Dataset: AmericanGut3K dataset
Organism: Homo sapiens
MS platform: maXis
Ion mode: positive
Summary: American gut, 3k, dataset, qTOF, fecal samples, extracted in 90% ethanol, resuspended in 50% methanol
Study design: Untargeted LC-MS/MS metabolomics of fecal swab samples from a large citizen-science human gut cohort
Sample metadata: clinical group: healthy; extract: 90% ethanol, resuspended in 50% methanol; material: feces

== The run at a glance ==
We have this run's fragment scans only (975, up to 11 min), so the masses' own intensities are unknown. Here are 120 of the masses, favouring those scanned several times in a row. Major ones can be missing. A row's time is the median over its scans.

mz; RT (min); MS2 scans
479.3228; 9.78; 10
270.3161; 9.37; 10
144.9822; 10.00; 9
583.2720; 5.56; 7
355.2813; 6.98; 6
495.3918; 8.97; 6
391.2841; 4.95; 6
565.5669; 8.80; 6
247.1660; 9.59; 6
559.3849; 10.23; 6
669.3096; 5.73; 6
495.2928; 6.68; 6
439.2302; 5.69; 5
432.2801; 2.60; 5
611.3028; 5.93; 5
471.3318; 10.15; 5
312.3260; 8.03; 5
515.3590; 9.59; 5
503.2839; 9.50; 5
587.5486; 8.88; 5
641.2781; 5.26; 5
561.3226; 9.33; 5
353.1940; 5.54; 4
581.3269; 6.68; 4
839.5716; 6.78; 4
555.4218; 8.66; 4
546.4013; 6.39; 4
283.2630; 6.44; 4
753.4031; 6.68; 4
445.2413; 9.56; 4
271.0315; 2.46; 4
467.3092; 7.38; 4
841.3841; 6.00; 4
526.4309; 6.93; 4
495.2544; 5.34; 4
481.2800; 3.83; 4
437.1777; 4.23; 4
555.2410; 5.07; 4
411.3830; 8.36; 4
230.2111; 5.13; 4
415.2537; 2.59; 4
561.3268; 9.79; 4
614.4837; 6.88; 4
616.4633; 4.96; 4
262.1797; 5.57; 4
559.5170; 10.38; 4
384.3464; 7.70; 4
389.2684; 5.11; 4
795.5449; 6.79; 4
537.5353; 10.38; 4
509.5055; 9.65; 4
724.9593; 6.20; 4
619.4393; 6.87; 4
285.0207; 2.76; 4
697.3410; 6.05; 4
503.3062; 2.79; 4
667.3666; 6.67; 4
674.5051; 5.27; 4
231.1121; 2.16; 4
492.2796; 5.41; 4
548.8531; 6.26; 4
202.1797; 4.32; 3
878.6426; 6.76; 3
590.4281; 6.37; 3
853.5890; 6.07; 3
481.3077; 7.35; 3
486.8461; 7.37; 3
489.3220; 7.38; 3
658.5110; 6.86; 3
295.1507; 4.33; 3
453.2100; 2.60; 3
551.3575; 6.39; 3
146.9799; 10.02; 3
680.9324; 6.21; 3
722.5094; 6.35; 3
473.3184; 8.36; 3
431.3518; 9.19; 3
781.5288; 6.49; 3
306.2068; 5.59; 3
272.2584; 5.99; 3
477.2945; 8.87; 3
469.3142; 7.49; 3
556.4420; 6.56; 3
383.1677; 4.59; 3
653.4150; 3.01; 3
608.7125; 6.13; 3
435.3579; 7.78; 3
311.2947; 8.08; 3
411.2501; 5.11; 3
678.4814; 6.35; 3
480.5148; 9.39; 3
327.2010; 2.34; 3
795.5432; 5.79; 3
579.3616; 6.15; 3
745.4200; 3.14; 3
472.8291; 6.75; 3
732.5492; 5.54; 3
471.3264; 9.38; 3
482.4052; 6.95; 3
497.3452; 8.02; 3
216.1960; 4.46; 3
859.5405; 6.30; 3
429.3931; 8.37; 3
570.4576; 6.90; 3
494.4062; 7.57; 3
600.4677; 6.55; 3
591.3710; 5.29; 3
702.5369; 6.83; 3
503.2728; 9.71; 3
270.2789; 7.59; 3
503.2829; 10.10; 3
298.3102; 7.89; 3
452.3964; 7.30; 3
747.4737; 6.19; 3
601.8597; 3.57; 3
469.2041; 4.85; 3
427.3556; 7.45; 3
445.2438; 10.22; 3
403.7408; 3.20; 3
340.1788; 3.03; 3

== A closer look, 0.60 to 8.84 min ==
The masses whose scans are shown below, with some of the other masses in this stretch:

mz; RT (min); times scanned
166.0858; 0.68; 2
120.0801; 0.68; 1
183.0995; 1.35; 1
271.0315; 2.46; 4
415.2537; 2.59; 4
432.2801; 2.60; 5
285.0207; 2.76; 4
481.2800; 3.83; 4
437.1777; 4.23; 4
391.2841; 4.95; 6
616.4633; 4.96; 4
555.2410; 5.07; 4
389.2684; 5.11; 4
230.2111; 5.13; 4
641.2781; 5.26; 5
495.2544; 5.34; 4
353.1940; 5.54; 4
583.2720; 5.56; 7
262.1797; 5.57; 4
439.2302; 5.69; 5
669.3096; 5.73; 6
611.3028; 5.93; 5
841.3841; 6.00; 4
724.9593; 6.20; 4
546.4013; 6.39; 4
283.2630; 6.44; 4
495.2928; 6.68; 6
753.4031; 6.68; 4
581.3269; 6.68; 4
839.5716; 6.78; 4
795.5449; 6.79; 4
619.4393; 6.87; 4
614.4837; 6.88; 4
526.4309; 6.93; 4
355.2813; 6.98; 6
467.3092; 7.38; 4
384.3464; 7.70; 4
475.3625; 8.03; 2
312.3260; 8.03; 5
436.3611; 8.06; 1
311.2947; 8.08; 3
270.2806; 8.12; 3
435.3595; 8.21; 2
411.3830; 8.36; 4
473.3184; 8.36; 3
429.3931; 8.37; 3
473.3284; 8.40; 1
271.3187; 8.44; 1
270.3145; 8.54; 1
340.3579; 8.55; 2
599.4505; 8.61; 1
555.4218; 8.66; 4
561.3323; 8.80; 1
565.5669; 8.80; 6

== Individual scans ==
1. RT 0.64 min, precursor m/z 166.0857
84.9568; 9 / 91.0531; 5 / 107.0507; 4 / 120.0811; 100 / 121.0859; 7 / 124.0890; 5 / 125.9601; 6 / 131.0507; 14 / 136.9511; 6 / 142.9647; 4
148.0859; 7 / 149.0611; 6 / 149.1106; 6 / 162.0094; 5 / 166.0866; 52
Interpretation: Tentatively Phenylalanine, NC(Cc1ccccc1)C(=O)O (C9H11NO2, [M+H]+). A better scan would help confirm this. (p = 0.65).
Assigned peaks:
91.0531 C7H7+ (loss of C2H5NO2)
120.0811 C8H10N+ (loss of CH2O2)
166.0866 C9H12NO2+ precursor
Structure candidates for C9H11NO2 [M+H]+, most likely first:
Phenylalanine, NC(Cc1ccccc1)C(=O)O 0.65
other 0.35

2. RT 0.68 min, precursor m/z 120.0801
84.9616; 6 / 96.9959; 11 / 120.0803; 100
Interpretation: Ion formula probably C8H10N+. A better scan would help confirm this.

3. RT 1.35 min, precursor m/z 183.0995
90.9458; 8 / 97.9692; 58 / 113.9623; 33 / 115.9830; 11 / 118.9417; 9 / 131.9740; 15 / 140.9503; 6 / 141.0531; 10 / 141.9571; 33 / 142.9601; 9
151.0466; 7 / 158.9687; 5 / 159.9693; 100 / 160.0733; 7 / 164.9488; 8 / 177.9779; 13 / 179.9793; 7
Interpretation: Reads as inorganic or metal-containing ion. (p = 0.80)

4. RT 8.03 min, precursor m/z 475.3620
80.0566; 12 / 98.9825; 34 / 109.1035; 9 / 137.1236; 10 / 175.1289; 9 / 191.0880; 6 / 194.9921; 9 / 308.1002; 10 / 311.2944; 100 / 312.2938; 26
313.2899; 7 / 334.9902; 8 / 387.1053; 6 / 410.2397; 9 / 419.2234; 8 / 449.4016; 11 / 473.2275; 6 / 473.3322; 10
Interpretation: Ion formula probably C26H51O7+. Much of the strong signal is not assigned to this ion.

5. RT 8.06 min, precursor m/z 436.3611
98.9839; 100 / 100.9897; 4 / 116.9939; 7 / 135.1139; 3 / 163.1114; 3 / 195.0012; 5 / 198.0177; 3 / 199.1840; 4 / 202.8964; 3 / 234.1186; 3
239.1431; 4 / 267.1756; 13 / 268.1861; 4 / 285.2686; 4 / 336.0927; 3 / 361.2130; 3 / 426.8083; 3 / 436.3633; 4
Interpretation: Ion formula probably C24H52O4P+. What was isolated is the M+1 isotope of that ion. (p = 0.64)

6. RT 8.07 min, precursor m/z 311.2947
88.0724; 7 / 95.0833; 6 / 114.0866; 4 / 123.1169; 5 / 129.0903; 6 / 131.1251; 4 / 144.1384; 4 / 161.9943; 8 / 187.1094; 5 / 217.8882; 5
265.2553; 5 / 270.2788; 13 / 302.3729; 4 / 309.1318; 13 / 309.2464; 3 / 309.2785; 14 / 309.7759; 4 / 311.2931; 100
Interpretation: Ion formula probably C20H39O2+.

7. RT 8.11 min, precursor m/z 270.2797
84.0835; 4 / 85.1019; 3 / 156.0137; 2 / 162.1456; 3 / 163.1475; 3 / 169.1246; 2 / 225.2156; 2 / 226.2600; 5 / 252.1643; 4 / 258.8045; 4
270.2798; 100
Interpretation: Ion formula probably C17H36NO+.

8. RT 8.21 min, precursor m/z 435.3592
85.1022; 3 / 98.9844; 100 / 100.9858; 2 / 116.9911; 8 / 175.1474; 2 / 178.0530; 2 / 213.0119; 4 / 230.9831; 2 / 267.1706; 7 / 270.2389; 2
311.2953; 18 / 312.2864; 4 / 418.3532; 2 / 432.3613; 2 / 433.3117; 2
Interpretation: C24H52O4P+; most likely C24H51O4P as [M+H]+. No structure assigned. (p = 0.74). Likely class: Organic phosphoric acids and derivatives.
Assigned peaks:
98.9844 H4O4P+
267.1706 C12H28O4P+
Structure candidates for C24H51O4P [M+H]+, most likely first:
didodecyl hydrogen phosphate, CCCCCCCCCCCCOP(=O)(O)OCCCCCCCCCCCC 0.29
dodecyl dihexyl phosphate, CCCCCCCCCCCCOP(=O)(OCCCCCC)OCCCCCC 0.10
Tris(2-ethylhexyl)phosphate, CCCCC(CC)COP(=O)(OCC(CC)CCCC)OCC(CC)CCCC 0.05
bis(2-butyloctyl) hydrogen phosphate, CCCCCCC(CCCC)COP(=O)(O)OCC(CCCC)CCCCCC 0.04
trioctyl phosphate, CCCCCCCCOP(=O)(OCCCCCCCC)OCCCCCCCC 0.03
other 0.49

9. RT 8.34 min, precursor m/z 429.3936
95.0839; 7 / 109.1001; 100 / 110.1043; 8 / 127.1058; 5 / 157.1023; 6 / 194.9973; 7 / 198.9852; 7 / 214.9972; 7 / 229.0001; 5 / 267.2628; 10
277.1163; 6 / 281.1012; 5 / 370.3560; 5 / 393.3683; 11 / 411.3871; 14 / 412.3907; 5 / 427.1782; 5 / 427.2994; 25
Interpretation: Composition C26H53O4+; not identified further. A better scan would help confirm this. (p = 0.91).
Assigned peaks:
109.1001 C8H13+

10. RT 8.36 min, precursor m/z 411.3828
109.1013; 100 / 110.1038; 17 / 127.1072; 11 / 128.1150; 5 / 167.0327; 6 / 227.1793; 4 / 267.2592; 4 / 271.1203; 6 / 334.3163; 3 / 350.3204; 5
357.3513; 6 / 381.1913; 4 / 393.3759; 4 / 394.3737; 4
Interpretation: Composition C26H51O3+; not identified further. A better scan would help confirm this. (p = 0.96).
Assigned peaks:
109.1013 C8H13+
357.3513 C26H45+ (loss of 3 H2O)
Structure candidates for C26H50O3 [M+H]+, most likely first:
4-(oxolan-2-yl)butan-2-yl octadecanoate, CCCCCCCCCCCCCCCCCC(=O)OC(C)CCC1CCCO1 0.13
6-(oxiran-2-yl)hexyl octadecanoate, CCCCCCCCCCCCCCCCCC(=O)OCCCCCCC1CO1 0.04
other 0.83

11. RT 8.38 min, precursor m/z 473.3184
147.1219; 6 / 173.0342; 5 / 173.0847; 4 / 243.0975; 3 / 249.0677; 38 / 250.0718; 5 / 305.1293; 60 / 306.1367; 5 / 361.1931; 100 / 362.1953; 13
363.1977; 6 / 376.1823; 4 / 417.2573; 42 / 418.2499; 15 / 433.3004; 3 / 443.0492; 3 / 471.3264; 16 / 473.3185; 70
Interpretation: C29H46O3P+; most likely C29H45O3P as [M+H]+. No structure assigned. (p = 0.83). Likely class: Benzene and substituted derivatives. A better scan would help confirm this.
Assigned peaks:
249.0677 C13H14O3P+
305.1293 C17H22O3P+
361.1931 C21H30O3P+
473.3185 C29H46O3P+ precursor
Structure candidates for C29H45O3P [M+H]+, most likely first:
bis(2,4-ditert-butylphenyl) methyl phosphite, COP(Oc1ccc(C(C)(C)C)cc1C(C)(C)C)Oc1ccc(C(C)(C)C)cc1C(C)(C)C 0.24
CC(C)(C)c1ccc(OP(C)(=O)Oc2ccc(C(C)(C)C)cc2C(C)(C)C)c(C(C)(C)C)c1 0.07
Cc1cc(C(C)(C)C)c(OP(O)Oc2ccc(C(C)(C)C)cc2C(C)(C)C)c(C(C)(C)C)c1 0.03
other 0.66

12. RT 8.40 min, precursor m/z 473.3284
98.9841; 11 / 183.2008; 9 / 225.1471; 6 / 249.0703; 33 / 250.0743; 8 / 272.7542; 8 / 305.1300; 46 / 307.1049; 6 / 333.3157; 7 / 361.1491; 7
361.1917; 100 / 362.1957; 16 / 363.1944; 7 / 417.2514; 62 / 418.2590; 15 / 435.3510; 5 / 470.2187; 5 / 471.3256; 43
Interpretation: Ion formula probably C29H45O5+. A better scan would help confirm this. Much of the strong signal is not assigned to this ion.

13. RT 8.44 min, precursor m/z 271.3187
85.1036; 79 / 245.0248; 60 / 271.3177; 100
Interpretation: Ion formula probably C18H40N+. What was isolated is the M+1 isotope of that ion.

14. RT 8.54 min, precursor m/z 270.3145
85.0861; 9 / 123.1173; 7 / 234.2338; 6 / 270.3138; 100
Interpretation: Ion formula probably C18H40N+.

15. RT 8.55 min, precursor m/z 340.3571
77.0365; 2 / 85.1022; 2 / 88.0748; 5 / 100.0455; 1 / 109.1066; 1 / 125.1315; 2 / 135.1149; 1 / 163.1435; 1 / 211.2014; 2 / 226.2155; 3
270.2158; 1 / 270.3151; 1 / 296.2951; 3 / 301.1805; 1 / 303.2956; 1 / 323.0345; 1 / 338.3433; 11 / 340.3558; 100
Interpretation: Ion formula probably C22H46NO+.

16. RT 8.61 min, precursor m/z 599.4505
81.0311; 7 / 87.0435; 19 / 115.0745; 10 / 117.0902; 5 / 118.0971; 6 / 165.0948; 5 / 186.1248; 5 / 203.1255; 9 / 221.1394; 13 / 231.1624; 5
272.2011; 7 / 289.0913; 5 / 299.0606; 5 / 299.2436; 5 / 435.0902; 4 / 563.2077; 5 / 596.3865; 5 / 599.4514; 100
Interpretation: Ion formula probably C32H64NaO8+. A better scan would help confirm this.

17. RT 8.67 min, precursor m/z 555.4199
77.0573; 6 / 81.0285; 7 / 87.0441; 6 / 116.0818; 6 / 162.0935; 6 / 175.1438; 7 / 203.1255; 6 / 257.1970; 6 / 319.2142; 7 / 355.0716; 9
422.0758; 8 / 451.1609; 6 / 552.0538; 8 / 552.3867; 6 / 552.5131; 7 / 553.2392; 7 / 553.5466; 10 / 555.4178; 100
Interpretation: Ion formula probably C30H60NaO7+. A better scan would help confirm this.

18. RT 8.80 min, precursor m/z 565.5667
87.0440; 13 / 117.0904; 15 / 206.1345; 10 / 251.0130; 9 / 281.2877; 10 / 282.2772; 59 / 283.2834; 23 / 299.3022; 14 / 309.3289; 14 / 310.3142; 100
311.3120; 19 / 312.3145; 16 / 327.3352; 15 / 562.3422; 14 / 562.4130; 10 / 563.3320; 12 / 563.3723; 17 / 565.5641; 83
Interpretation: Ion formula probably C36H73N2O2+. Much of the strong signal is not assigned to this ion.

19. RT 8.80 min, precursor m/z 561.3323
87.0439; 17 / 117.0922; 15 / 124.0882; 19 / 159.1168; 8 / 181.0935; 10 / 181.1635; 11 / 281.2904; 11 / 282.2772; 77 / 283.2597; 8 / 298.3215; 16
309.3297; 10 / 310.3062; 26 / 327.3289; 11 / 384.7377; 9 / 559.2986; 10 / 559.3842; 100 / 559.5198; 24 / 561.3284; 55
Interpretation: Fragments with one fitting formula: 159.1168 C12H15+, 87.0439 C4H7O2+.

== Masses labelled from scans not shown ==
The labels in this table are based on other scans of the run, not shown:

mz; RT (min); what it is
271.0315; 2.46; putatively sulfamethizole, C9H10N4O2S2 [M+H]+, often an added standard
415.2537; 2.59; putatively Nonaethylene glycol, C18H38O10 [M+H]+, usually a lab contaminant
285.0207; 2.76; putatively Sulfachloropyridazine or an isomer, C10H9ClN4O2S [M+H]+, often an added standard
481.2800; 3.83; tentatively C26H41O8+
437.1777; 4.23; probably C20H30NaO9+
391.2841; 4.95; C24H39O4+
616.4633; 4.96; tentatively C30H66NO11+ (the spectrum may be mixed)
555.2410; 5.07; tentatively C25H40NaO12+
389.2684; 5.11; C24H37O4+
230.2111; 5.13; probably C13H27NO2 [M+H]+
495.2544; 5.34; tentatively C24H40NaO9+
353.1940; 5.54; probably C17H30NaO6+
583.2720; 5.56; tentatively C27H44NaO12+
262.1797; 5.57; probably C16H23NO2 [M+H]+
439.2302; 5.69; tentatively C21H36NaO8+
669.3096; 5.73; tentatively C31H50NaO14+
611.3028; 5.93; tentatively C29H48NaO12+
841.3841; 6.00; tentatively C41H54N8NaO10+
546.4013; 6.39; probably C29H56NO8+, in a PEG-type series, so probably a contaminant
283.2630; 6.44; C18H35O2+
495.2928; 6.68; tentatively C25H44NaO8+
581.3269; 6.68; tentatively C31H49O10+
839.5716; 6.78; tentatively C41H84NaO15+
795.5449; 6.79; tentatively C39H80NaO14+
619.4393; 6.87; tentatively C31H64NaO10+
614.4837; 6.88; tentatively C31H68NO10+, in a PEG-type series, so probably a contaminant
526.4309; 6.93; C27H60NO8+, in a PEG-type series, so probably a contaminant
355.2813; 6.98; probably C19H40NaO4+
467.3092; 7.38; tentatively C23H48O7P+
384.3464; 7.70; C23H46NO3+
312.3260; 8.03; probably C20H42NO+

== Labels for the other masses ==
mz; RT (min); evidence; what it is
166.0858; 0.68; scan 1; tentatively Phenylalanine, C9H11NO2 [M+H]+
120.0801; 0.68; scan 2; tentatively C8H10N+
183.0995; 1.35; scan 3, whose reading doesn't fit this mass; no label
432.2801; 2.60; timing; probably [M+NH4]+ of the molecule that gives 415.2537 (putatively Nonaethylene glycol), usually a lab contaminant
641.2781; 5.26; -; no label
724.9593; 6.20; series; probably an ethoxylated polymer, in a series 44.026 Da apart in neutral mass
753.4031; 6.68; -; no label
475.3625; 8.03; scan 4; tentatively C26H51O7+ (the spectrum may be mixed)
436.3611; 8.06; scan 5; perhaps an isotope peak of C24H52O4P+
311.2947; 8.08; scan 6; tentatively C20H39O2+
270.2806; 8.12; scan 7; tentatively C17H36NO+
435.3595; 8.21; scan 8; probably C24H51O4P [M+H]+
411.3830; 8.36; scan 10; probably C26H51O3+
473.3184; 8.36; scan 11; probably C29H45O3P [M+H]+
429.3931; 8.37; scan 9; probably C26H53O4+
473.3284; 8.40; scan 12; tentatively C29H45O5+ (the spectrum may be mixed)
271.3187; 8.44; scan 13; perhaps an isotope peak of C18H40N+
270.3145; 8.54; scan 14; tentatively C18H40N+
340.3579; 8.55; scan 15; tentatively C22H46NO+
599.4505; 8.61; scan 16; tentatively C32H64NaO8+
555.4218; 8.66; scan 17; tentatively C30H60NaO7+
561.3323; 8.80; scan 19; no label
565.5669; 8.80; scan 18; tentatively C36H73N2O2+ (the spectrum may be mixed)

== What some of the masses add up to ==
- At 2.59 min, 2 masses probably come from one molecule, putatively Nonaethylene glycol (C18H38O10), usually a lab contaminant: 415.2537 [M+H]+ and 432.2801 [M+NH4]+.